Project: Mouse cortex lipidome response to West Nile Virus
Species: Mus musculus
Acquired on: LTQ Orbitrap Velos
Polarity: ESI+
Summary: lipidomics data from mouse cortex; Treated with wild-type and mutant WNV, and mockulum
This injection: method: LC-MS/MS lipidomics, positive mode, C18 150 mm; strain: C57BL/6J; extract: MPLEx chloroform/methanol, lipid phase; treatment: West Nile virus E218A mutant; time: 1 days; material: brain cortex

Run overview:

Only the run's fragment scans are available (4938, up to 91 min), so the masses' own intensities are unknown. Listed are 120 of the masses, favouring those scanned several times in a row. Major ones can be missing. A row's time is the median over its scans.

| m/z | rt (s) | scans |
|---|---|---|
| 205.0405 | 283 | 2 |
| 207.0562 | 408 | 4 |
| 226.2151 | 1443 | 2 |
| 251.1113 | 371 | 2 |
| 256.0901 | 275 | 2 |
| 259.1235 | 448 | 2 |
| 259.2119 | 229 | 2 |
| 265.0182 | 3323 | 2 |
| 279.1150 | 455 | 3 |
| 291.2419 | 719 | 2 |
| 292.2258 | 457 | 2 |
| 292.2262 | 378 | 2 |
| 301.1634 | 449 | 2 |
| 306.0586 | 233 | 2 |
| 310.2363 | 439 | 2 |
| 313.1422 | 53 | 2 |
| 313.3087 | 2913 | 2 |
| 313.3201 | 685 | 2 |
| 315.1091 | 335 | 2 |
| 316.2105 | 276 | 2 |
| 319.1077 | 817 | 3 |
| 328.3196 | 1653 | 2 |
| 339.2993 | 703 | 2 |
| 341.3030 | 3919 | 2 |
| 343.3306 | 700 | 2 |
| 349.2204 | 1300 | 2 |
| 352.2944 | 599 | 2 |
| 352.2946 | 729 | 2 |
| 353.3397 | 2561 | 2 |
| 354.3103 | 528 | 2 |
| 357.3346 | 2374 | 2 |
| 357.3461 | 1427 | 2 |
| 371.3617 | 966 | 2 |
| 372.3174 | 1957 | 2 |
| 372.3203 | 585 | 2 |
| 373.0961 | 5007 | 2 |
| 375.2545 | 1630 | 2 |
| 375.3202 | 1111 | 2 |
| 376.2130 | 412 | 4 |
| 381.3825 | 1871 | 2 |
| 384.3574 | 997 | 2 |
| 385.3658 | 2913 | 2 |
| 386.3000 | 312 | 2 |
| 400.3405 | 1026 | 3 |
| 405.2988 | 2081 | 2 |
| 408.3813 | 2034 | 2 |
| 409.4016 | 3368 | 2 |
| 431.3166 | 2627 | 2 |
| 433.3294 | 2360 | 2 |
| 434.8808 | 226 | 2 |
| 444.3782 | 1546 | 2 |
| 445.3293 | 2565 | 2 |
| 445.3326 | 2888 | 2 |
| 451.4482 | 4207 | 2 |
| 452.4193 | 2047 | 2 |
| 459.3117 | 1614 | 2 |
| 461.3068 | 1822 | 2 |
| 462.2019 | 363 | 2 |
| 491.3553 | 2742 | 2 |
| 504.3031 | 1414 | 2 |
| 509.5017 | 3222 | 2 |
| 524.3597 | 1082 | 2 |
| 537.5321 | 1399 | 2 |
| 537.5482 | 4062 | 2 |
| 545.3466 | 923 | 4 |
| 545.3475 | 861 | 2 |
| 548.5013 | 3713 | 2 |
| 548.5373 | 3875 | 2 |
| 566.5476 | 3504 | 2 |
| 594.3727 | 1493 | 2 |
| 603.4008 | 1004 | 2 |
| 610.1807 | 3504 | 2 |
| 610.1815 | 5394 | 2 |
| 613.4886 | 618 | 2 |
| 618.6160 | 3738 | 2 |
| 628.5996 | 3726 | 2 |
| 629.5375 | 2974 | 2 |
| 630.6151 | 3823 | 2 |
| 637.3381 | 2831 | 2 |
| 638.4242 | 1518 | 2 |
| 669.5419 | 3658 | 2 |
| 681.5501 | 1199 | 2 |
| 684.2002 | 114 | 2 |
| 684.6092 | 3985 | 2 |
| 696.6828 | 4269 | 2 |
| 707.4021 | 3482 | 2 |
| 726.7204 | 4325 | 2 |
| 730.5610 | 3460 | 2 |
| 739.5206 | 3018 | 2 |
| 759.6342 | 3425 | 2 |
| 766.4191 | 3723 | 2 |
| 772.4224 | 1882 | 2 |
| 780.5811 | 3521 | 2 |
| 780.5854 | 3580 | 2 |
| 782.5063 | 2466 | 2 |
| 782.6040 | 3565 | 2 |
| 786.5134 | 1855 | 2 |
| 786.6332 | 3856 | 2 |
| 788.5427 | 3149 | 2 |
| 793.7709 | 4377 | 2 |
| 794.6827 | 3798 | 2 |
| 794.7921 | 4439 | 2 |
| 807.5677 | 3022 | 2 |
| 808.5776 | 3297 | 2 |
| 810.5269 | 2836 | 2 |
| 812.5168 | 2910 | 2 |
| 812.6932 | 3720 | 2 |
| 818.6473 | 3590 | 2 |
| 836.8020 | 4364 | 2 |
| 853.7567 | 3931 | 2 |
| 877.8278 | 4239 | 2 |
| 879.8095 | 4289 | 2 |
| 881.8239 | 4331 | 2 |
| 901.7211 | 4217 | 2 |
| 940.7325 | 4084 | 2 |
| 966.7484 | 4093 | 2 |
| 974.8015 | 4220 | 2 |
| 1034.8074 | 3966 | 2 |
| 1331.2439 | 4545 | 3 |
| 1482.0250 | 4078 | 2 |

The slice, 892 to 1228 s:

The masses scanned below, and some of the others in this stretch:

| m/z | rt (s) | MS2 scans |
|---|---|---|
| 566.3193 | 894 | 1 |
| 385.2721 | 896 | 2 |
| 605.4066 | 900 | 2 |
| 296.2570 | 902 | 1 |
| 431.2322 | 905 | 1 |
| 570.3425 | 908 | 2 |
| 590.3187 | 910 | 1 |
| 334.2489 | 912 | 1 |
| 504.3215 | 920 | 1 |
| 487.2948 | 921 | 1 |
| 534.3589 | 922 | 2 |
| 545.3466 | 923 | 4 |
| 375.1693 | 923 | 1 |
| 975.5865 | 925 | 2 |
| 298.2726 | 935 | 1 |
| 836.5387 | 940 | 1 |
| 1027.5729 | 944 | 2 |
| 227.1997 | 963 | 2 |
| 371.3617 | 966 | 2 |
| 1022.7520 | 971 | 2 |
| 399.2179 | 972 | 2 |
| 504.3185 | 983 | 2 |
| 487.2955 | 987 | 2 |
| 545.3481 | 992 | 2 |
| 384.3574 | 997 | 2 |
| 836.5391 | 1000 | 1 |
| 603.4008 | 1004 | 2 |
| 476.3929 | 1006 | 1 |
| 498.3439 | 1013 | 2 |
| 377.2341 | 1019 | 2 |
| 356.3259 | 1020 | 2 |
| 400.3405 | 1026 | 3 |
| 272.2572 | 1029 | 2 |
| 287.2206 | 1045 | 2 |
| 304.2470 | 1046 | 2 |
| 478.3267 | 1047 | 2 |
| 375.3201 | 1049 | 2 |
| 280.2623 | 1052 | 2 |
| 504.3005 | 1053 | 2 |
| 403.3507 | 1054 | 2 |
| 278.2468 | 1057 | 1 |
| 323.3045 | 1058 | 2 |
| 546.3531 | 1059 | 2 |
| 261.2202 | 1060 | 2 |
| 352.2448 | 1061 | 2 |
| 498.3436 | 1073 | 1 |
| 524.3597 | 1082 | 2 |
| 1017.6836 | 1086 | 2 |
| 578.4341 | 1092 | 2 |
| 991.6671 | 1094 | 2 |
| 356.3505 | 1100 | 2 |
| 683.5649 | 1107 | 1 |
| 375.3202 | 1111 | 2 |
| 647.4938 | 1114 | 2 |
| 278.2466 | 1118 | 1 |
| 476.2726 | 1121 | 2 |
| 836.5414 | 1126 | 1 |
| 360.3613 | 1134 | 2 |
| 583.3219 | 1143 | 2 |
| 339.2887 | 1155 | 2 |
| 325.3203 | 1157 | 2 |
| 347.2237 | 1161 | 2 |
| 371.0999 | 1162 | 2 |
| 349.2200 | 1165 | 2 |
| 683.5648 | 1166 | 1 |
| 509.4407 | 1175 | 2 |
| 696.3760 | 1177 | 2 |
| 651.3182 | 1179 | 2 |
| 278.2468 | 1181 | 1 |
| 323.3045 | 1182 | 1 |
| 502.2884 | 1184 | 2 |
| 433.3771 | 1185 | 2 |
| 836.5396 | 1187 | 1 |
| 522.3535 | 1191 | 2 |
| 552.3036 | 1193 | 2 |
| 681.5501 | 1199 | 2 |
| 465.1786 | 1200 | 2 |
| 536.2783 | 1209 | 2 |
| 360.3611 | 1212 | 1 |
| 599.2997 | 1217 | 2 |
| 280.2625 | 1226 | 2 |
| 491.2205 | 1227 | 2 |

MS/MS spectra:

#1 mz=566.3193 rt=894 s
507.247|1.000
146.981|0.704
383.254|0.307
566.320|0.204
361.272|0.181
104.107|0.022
Likely the lipid LPC 20:4 (C28H50NO7P, [M+Na]+).
Peak formulas, by exact mass:
  566.320 = C28H50NNaO7P+ (precursor)
  507.247 = C25H41NaO7P+ loss of C3H9N
  361.272 = C23H37O3+
  146.981 = C2H5NaO4P+

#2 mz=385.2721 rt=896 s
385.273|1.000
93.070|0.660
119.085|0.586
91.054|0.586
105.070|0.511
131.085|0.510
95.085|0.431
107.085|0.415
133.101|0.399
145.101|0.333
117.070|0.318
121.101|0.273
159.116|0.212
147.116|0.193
Ion formula C25H37O3+; adduct and structure open.
Peak formulas, by exact mass:
  385.273 = C25H37O3+ (precursor)
  159.116 = C12H15+
  147.116 = C11H15+
  145.101 = C11H13+
  133.101 = C10H13+
  131.085 = C10H11+
  121.101 = C9H13+
  119.085 = C9H11+
  117.070 = C9H9+
  107.085 = C8H11+
  105.070 = C8H9+
  95.085 = C7H11+
  93.070 = C7H9+
  91.054 = C7H7+

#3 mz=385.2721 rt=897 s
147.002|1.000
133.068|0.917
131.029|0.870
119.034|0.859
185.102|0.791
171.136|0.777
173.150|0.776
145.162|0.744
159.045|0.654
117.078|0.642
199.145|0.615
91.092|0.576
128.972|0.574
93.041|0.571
Ion formula probably C25H37O3+. Some main peaks are unassigned, so the spectrum may be mixed.

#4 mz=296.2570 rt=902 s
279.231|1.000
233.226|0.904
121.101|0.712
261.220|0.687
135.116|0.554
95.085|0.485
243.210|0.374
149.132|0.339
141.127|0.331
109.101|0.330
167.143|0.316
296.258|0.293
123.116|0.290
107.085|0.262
Ion formula C18H34NO2+; adduct and structure open.
Peak formulas, by exact mass:
  296.258 = C18H34NO2+ (precursor)
  279.231 = C18H31O2+ loss of NH3
  261.220 = C18H29O+ loss of H2O + NH3
  243.210 = C18H27+ loss of 2 H2O + NH3
  233.226 = C17H29+ loss of CH5NO2
  167.143 = C11H19O+ loss of C7H15NO
  149.132 = C11H17+ loss of C7H17NO2
  141.127 = C9H17O+ loss of C9H17NO
  135.116 = C10H15+ loss of C8H19NO2
  123.116 = C9H15+ loss of C9H19NO2
  121.101 = C9H13+ loss of C9H21NO2
  109.101 = C8H13+ loss of C10H21NO2
  107.085 = C8H11+ loss of C10H23NO2
  95.085 = C7H11+

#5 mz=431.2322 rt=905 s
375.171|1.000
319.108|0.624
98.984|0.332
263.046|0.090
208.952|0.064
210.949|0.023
Neutral losses: C4H8 to 375.171. Tentative formulas, best first: C25H36O4P+ 0.30. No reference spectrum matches.

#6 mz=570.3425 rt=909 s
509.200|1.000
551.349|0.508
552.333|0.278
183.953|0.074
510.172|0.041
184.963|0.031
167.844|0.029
Ion formula probably C30H51NO7P+. What was isolated is the M+2 isotope of that ion.

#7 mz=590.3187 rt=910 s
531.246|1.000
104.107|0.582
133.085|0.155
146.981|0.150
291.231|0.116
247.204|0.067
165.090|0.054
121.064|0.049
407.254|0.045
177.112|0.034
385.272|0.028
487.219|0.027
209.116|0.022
A weak lead: LPC 22:6, C30H50NO7P, [M+Na]+.
Peak formulas, by exact mass:
  531.246 = C27H41NaO7P+ loss of C3H9N
  291.231 = C19H31O2+
  247.204 = C17H27O+
  165.090 = C10H13O2+
  146.981 = C2H5NaO4P+
  121.064 = C8H9O+
  104.107 = C5H14NO+

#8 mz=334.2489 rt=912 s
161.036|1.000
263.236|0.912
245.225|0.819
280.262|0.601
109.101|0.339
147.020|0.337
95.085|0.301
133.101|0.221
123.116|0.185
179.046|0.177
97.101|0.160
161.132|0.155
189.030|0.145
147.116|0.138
By mass alone: 161.132 C12H17+, 147.116 C11H15+, 133.101 C10H13+, 123.116 C9H15+, 109.101 C8H13+, 97.101 C7H13+, 95.085 C7H11+. Formula: undetermined. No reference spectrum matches.

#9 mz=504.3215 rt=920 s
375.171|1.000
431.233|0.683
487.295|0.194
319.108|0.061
Ion formula probably C29H47NO4P+.
Structure candidates for C29H43O4P [M+NH4]+, most likely first:
  CC(C)(C)c1cc2c(c(C(C)(C)C)c1)OP(=O)(O)Oc1c(cc(C(C)(C)C)cc1C(C)(C)C)C2, p=47%
  other, p=53%
Peak formulas, by exact mass:
  487.295 = C29H44O4P+ loss of NH3
  431.233 = C25H36O4P+ loss of C4H11N
  375.171 = C21H28O4P+ loss of C8H19N
  319.108 = C17H20O4P+ loss of C12H27N

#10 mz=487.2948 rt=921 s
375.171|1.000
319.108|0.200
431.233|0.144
Tentatively CC(C)(C)c1cc2c(c(C(C)(C)C)c1)OP(=O)(O)Oc1c(cc(C(C)(C)C)cc1C(C)(C)C)C2 (C29H43O4P, [M+H]+). Likely class: Organic phosphoric acids and derivatives.
Structure candidates for C29H43O4P [M+H]+, most likely first:
  CC(C)(C)c1cc2c(c(C(C)(C)C)c1)OP(=O)(O)Oc1c(cc(C(C)(C)C)cc1C(C)(C)C)C2, p=54%
  CC(C)(C)c1ccc2c(C(C)(C)C)c1Cc1c(C(C)(C)C)ccc(c1C(C)(C)C)OP(=O)(O)O2, p=4%
  COP1(=O)Oc2c(cc(C(C)(C)C)cc2C(C)(C)C)-c2cc(C(C)(C)C)cc(C(C)(C)C)c2O1, p=4%
  CC(C)(C)c1cc2c(c(C(C)(C)C)c1)Cc1c(cc(C(C)(C)C)cc1C(C)(C)C)OP(=O)(O)O2, p=4%
  other, p=34%
Peak formulas, by exact mass:
  431.233 = C25H36O4P+ loss of C4H8
  375.171 = C21H28O4P+ loss of C8H16
  319.108 = C17H20O4P+ loss of C12H24

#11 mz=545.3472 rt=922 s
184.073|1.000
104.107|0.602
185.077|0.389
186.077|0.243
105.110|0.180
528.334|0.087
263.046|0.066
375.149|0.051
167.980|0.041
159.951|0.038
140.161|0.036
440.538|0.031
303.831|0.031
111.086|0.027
Ion formula probably C31H50N2O4P+. This ion alone may not settle the call.
Peak formulas, by exact mass:
  263.046 = C13H12O4P+
  184.073 = C5H15NO4P+
  104.107 = C5H14NO+

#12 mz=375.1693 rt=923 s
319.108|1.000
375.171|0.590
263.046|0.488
Ion formula probably C21H28O4P+. May be an in-source fragment.
Peak formulas, by exact mass:
  375.171 = C21H28O4P+ (precursor)
  319.108 = C17H20O4P+ loss of C4H8
  263.046 = C13H12O4P+ loss of C8H16

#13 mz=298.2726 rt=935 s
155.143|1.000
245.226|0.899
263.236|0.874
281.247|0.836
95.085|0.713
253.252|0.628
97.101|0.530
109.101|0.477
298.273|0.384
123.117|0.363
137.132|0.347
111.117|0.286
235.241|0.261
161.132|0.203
Ion formula C18H36NO2+; adduct and structure open.
Structure candidates for C18H35NO2 [M+H]+, most likely first:
  CCCCCCCCCC(=O)CCCCCCCC(N)=O (in silico), p=13%
  10-oxooctadecanamide, CCCCCCCCC(=O)CCCCCCCCC(N)=O, p=3%
  other, p=84%
Peak formulas, by exact mass:
  298.273 = C18H36NO2+ (precursor)
  281.247 = C18H33O2+ loss of NH3
  263.236 = C18H31O+ loss of H2O + NH3
  253.252 = C17H33O+ loss of CH3NO
  245.226 = C18H29+ loss of 2 H2O + NH3
  235.241 = C17H31+ loss of CH5NO2
  161.132 = C12H17+
  155.143 = C10H19O+ loss of C8H17NO
  137.132 = C10H17+ loss of C8H19NO2
  123.117 = C9H15+ loss of C9H21NO2
  111.117 = C8H15+ loss of C10H21NO2
  109.101 = C8H13+ loss of C10H23NO2
  97.101 = C7H13+
  95.085 = C7H11+

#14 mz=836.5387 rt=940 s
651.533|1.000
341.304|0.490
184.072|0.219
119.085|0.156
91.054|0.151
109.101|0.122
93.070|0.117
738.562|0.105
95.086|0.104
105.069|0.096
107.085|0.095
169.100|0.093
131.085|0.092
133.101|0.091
Level 3: PS 40:6 | C46H78NO10P | [M+H]+.
Peak formulas, by exact mass:
  341.304 = C21H41O3+
  169.100 = C13H13+
  133.101 = C10H13+
  131.085 = C10H11+
  119.085 = C9H11+
  109.101 = C8H13+
  107.085 = C8H11+
  105.069 = C8H9+
  95.086 = C7H11+
  93.070 = C7H9+
  91.054 = C7H7+

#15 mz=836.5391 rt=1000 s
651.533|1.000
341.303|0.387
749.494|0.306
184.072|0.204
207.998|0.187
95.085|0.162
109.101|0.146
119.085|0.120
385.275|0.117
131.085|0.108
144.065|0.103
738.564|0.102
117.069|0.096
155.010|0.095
Fragments are those of a phosphatidylserine. Mass fits PS 40:6, C46H78NO10P, as [M+H]+.
Peak formulas, by exact mass:
  738.564 = C46H76NO6+ loss of H3PO4
  385.275 = C25H37O3+
  341.303 = C21H41O3+
  155.010 = C3H8O5P+
  144.065 = C6H10NO3+
  131.085 = C10H11+
  119.085 = C9H11+
  117.069 = C9H9+
  109.101 = C8H13+
  95.085 = C7H11+

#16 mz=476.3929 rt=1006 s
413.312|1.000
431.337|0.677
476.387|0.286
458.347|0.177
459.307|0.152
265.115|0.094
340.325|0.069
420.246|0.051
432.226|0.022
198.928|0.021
Neutral losses: C2H7N to 431.337. Tentative formulas, best first: C26H54NO6+ 0.40. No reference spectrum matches.

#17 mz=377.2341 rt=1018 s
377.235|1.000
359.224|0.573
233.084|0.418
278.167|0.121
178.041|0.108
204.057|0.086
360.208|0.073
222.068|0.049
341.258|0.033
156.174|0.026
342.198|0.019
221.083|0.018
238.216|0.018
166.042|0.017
Neutral losses: NH3 to 360.208, H2O to 359.224. Tentative formulas, best first: C22H34ClN2O+ 0.28. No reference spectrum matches.

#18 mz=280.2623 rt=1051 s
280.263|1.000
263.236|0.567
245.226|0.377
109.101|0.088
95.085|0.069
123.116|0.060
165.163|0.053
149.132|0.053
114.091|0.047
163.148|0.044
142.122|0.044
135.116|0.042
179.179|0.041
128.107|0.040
Ion formula C18H34NO+; adduct and structure open. Likely class: Fatty Acyls.
Peak formulas, by exact mass:
  280.263 = C18H34NO+ (precursor)
  263.236 = C18H31O+ loss of NH3
  245.226 = C18H29+ loss of H2O + NH3
  179.179 = C13H23+ loss of C5H11NO
  165.163 = C12H21+ loss of C6H13NO
  163.148 = C12H19+ loss of C6H15NO
  149.132 = C11H17+ loss of C7H17NO
  142.122 = C8H16NO+ loss of C10H18
  135.116 = C10H15+ loss of C8H19NO
  128.107 = C7H14NO+ loss of C11H20
  123.116 = C9H15+ loss of C9H19NO
  114.091 = C6H12NO+ loss of C12H22
  109.101 = C8H13+ loss of C10H21NO
  95.085 = C7H11+ loss of C11H23NO

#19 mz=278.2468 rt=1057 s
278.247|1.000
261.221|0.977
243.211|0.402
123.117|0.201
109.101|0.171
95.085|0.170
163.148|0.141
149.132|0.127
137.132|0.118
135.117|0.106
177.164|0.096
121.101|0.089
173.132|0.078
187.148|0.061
Ion formula C18H32NO+; adduct and structure open.
Peak formulas, by exact mass:
  278.247 = C18H32NO+ (precursor)
  261.221 = C18H29O+ loss of NH3
  243.211 = C18H27+ loss of H2O + NH3
  177.164 = C13H21+ loss of C5H11NO
  163.148 = C12H19+ loss of C6H13NO
  149.132 = C11H17+ loss of C7H15NO
  137.132 = C10H17+ loss of C8H15NO
  135.117 = C10H15+ loss of C8H17NO
  123.117 = C9H15+ loss of C9H17NO
  121.101 = C9H13+ loss of C9H19NO
  109.101 = C8H13+ loss of C10H19NO
  95.085 = C7H11+ loss of C11H21NO

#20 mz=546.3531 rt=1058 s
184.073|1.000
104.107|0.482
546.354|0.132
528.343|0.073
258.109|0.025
Fragments are those of a lysophosphatidylcholine. Mass fits LPC 20:3, C28H52NO7P, as [M+H]+.
Peak formulas, by exact mass:
  546.354 = C28H53NO7P+ (precursor)
  528.343 = C28H51NO6P+ loss of H2O
  184.073 = C5H15NO4P+
  104.107 = C5H14NO+

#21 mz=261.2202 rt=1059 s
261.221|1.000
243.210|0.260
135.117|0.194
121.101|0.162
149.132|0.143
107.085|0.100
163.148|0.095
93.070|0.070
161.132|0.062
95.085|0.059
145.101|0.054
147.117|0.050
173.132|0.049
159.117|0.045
Ion formula C18H29O+; adduct and structure open. Likely class: Fatty Acyls.
Peak formulas, by exact mass:
  261.221 = C18H29O+ (precursor)
  243.210 = C18H27+ loss of H2O
  173.132 = C13H17+ loss of C5H12O
  163.148 = C12H19+ loss of C6H10O
  161.132 = C12H17+ loss of C6H12O
  159.117 = C12H15+ loss of C6H14O
  149.132 = C11H17+ loss of C7H12O
  147.117 = C11H15+ loss of C7H14O
  145.101 = C11H13+ loss of C7H16O
  135.117 = C10H15+ loss of C8H14O
  121.101 = C9H13+ loss of C9H16O
  107.085 = C8H11+ loss of C10H18O
  95.085 = C7H11+ loss of C11H18O
  93.070 = C7H9+ loss of C11H20O

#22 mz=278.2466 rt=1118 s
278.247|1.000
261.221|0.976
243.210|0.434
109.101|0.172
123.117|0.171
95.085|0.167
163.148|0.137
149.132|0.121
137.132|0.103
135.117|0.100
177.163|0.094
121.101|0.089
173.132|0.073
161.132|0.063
Ion formula C18H32NO+; adduct and structure open.
Peak formulas, by exact mass:
  278.247 = C18H32NO+ (precursor)
  261.221 = C18H29O+ loss of NH3
  243.210 = C18H27+ loss of H2O + NH3
  177.163 = C13H21+ loss of C5H11NO
  163.148 = C12H19+ loss of C6H13NO
  161.132 = C12H17+ loss of C6H15NO
  149.132 = C11H17+ loss of C7H15NO
  137.132 = C10H17+ loss of C8H15NO
  135.117 = C10H15+ loss of C8H17NO
  123.117 = C9H15+ loss of C9H17NO
  121.101 = C9H13+ loss of C9H19NO
  109.101 = C8H13+ loss of C10H19NO
  95.085 = C7H11+ loss of C11H21NO

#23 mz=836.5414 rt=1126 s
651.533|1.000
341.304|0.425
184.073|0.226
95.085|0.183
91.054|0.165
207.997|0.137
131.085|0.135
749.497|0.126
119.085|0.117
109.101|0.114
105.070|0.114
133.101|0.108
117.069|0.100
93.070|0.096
phosphatidylserine; PS 40:6; C46H78NO10P; [M+H]+.
Peak formulas, by exact mass:
  341.304 = C21H41O3+
  133.101 = C10H13+
  131.085 = C10H11+
  119.085 = C9H11+
  117.069 = C9H9+
  109.101 = C8H13+
  105.070 = C8H9+
  95.085 = C7H11+
  93.070 = C7H9+
  91.054 = C7H7+

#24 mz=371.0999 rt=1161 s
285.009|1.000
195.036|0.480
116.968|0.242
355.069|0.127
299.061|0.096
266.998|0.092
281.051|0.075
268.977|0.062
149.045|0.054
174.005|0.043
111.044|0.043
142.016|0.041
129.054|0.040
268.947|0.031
Likely siloxane background ion.

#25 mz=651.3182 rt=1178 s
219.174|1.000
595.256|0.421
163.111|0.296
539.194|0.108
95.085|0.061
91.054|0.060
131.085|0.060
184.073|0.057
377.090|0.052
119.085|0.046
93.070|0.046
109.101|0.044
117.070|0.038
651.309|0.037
Neutral losses: C4H8 to 595.256. Tentative formulas, best first: C30H51O15+ 0.81. The first would be C30H50O15 as [M+H]+. Assuming C30H51O15+: peaks explained: 595.256 C26H43O15+, 539.194 C22H35O15+, 377.090 C11H21O14+, 219.174 C15H23O+, 163.111 C11H15O+, 131.085 C10H11+, 119.085 C9H11+, 109.101 C8H13+, 95.085 C7H11+, 93.070 C7H9+, 91.054 C7H7+. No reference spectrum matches.

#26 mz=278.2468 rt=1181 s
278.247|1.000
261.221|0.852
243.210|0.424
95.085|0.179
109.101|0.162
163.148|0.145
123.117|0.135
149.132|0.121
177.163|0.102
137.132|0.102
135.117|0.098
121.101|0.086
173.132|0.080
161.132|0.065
Ion formula C18H32NO+; adduct and structure open.
Peak formulas, by exact mass:
  278.247 = C18H32NO+ (precursor)
  261.221 = C18H29O+ loss of NH3
  243.210 = C18H27+ loss of H2O + NH3
  177.163 = C13H21+ loss of C5H11NO
  163.148 = C12H19+ loss of C6H13NO
  161.132 = C12H17+ loss of C6H15NO
  149.132 = C11H17+ loss of C7H15NO
  137.132 = C10H17+ loss of C8H15NO
  135.117 = C10H15+ loss of C8H17NO
  123.117 = C9H15+ loss of C9H17NO
  121.101 = C9H13+ loss of C9H19NO
  109.101 = C8H13+ loss of C10H19NO
  95.085 = C7H11+ loss of C11H21NO

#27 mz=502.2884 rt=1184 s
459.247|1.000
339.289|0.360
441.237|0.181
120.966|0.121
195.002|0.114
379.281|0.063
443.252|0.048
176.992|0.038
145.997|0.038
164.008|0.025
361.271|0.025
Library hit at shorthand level: LPE 18:1 | C23H46NO7P | [M+Na]+. Class: lysophosphatidylethanolamine.
Peak formulas, by exact mass:
  459.247 = C21H41NaO7P+ loss of C2H5N
  441.237 = C21H39NaO6P+ loss of C2H7NO
  379.281 = C21H40NaO4+ loss of C2H6NO3P
  361.271 = C21H38NaO3+ loss of C2H8NO4P
  339.289 = C21H39O3+ loss of C2H7NNaO4P
  195.002 = C3H9NaO6P+
  176.992 = C3H7NaO5P+
  164.008 = C2H8NNaO4P+
  145.997 = C2H6NNaO3P+

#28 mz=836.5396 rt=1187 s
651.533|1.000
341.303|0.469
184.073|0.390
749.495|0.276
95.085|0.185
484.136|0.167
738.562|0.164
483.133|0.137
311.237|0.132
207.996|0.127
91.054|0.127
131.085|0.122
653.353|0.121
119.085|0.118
phosphatidylserine; PS 40:6; C46H78NO10P; [M+H]+.
Peak formulas, by exact mass:
  484.136 = C21H27NO10P+
  341.303 = C21H41O3+
  311.237 = C22H31O+
  131.085 = C10H11+
  119.085 = C9H11+
  95.085 = C7H11+
  91.054 = C7H7+

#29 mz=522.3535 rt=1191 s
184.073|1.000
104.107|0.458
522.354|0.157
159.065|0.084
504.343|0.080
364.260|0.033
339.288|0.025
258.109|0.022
lysophosphatidylcholine; LPC 18:1; C26H52NO7P; [M+H]+.
Peak formulas, by exact mass:
  522.354 = C26H53NO7P+ (precursor)
  504.343 = C26H51NO6P+ loss of H2O
  184.073 = C5H15NO4P+
  159.065 = C7H11O4+
  104.107 = C5H14NO+

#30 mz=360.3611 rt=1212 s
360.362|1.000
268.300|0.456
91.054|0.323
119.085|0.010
[M]+ of C25H46N: Cetalkonium, CCCCCCCCCCCCCCCC[N+](C)(C)Cc1ccccc1, or an isomer much like it. Likely class: Benzene and substituted derivatives.
Structure candidates for C25H46N [M]+, most likely first:
  Cetalkonium, CCCCCCCCCCCCCCCC[N+](C)(C)Cc1ccccc1, p=48%
  other, p=52%
Peak formulas, by exact mass:
  360.362 = C25H46N+ (precursor)
  268.300 = C18H38N+ loss of C7H8
  91.054 = C7H7+

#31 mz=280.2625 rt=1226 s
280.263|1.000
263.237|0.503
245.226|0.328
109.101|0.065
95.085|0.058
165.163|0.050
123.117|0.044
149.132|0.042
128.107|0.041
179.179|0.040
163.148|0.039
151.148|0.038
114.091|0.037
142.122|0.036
Ion formula C18H34NO+; adduct and structure open.
Peak formulas, by exact mass:
  280.263 = C18H34NO+ (precursor)
  263.237 = C18H31O+ loss of NH3
  245.226 = C18H29+ loss of H2O + NH3
  179.179 = C13H23+ loss of C5H11NO
  165.163 = C12H21+ loss of C6H13NO
  163.148 = C12H19+ loss of C6H15NO
  151.148 = C11H19+ loss of C7H15NO
  149.132 = C11H17+ loss of C7H17NO
  142.122 = C8H16NO+ loss of C10H18
  128.107 = C7H14NO+ loss of C11H20
  123.117 = C9H15+ loss of C9H19NO
  114.091 = C6H12NO+ loss of C12H22
  109.101 = C8H13+ loss of C10H21NO
  95.085 = C7H11+ loss of C11H23NO

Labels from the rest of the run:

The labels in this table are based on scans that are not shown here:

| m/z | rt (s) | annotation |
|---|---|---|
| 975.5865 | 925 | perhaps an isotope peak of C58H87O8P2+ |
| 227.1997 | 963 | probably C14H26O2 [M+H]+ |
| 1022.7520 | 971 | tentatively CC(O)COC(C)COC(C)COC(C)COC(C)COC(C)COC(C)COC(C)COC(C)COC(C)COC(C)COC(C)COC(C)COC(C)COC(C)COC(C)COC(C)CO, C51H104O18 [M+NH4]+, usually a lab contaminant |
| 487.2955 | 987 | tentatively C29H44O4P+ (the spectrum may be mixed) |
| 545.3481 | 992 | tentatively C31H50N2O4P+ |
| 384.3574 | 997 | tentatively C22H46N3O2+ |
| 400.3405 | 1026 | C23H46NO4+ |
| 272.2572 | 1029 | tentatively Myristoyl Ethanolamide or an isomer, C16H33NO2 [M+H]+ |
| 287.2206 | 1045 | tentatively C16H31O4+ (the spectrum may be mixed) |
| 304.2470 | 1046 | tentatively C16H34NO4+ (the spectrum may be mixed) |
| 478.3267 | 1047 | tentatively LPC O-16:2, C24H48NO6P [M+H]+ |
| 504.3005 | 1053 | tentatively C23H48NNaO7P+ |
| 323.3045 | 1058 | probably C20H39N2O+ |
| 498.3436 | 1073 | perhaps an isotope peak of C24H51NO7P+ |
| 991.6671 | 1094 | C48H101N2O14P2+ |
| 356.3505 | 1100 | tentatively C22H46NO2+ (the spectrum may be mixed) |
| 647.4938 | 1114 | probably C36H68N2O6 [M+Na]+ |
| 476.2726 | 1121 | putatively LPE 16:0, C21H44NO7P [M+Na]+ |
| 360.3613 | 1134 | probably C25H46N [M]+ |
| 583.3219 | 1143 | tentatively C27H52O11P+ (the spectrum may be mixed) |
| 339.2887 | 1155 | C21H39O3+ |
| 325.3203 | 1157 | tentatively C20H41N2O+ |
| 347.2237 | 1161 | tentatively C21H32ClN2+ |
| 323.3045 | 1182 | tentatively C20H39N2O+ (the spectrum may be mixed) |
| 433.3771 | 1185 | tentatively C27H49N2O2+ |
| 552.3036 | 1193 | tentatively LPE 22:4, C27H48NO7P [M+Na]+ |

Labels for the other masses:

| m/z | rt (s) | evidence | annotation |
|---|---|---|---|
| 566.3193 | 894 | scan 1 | likely LPC 20:4, C28H50NO7P [M+Na]+ |
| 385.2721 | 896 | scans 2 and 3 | C25H37O3+ |
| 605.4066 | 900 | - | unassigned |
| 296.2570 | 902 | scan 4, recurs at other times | C18H34NO2+ (perhaps background, or a peak's tail) |
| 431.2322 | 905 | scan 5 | unassigned |
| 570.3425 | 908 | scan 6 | perhaps an isotope peak of C30H51NO7P+ |
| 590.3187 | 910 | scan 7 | tentatively LPC 22:6, C30H50NO7P [M+Na]+ |
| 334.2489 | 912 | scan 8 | unassigned |
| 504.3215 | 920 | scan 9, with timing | probably [M+NH4]+ of the molecule that gives 487.2948 (C29H43O4P), usually a lab contaminant |
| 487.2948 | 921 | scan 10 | tentatively CC(C)(C)c1cc2c(c(C(C)(C)C)c1)OP(=O)(O)Oc1c(cc(C(C)(C)C)cc1C(C)(C)C)C2, C29H43O4P [M+H]+, usually a lab contaminant |
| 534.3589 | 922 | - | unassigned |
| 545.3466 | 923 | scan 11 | tentatively C31H50N2O4P+ |
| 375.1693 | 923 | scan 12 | tentatively C21H28O4P+ |
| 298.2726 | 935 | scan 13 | C18H36NO2+ |
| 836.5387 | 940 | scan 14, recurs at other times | PS 40:6, C46H78NO10P [M+H]+ (perhaps background, or a peak's tail) |
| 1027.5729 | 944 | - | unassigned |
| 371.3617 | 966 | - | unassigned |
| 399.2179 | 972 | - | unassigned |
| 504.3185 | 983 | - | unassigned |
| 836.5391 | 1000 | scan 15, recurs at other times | PS 40:6, C46H78NO10P [M+H]+ (perhaps background, or a peak's tail) |
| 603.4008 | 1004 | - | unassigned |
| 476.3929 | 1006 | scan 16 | unassigned |
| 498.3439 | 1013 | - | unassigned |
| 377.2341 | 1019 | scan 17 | unassigned |
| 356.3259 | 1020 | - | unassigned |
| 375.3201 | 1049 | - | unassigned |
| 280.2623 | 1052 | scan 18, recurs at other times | C18H34NO+ (perhaps background, or a peak's tail) |
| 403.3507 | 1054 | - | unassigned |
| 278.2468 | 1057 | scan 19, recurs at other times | C18H32NO+ (perhaps background, or a peak's tail) |
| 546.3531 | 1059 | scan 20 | LPC 20:3, C28H52NO7P [M+H]+ |
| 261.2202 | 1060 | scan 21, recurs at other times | C18H29O+ (perhaps background, or a peak's tail) |
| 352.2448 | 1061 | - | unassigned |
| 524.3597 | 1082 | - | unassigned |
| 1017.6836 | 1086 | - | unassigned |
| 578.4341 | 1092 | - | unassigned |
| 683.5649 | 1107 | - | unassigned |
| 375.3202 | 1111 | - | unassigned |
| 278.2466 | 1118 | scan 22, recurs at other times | C18H32NO+ (perhaps background, or a peak's tail) |
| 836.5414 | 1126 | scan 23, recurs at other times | PS 40:6, C46H78NO10P [M+H]+ (perhaps background, or a peak's tail) |
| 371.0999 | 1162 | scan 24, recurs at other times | probably a siloxane background ion (perhaps background, or a peak's tail) |
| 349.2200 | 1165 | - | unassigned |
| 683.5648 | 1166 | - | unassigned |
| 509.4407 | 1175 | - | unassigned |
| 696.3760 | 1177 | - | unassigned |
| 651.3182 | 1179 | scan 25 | unassigned |
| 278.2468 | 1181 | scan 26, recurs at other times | C18H32NO+ (perhaps background, or a peak's tail) |
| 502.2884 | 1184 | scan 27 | putatively LPE 18:1, C23H46NO7P [M+Na]+ |
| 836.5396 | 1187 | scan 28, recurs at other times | PS 40:6, C46H78NO10P [M+H]+ (perhaps background, or a peak's tail) |
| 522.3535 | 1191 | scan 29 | LPC 18:1, C26H52NO7P [M+H]+ |
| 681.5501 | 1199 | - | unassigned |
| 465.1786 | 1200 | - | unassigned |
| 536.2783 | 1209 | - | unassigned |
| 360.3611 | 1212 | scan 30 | Cetalkonium or an isomer, C25H46N [M]+, usually a lab contaminant |
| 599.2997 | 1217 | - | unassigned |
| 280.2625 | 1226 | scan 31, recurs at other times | C18H34NO+ (perhaps background, or a peak's tail) |
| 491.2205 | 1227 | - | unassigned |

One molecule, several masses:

- At 921 s, 2 masses probably come from one molecule, tentatively CC(C)(C)c1cc2c(c(C(C)(C)C)c1)OP(=O)(O)Oc1c(cc(C(C)(C)C)cc1C(C)(C)C)C2 (C29H43O4P), usually a lab contaminant: 487.2948 [M+H]+ and 504.3215 [M+NH4]+.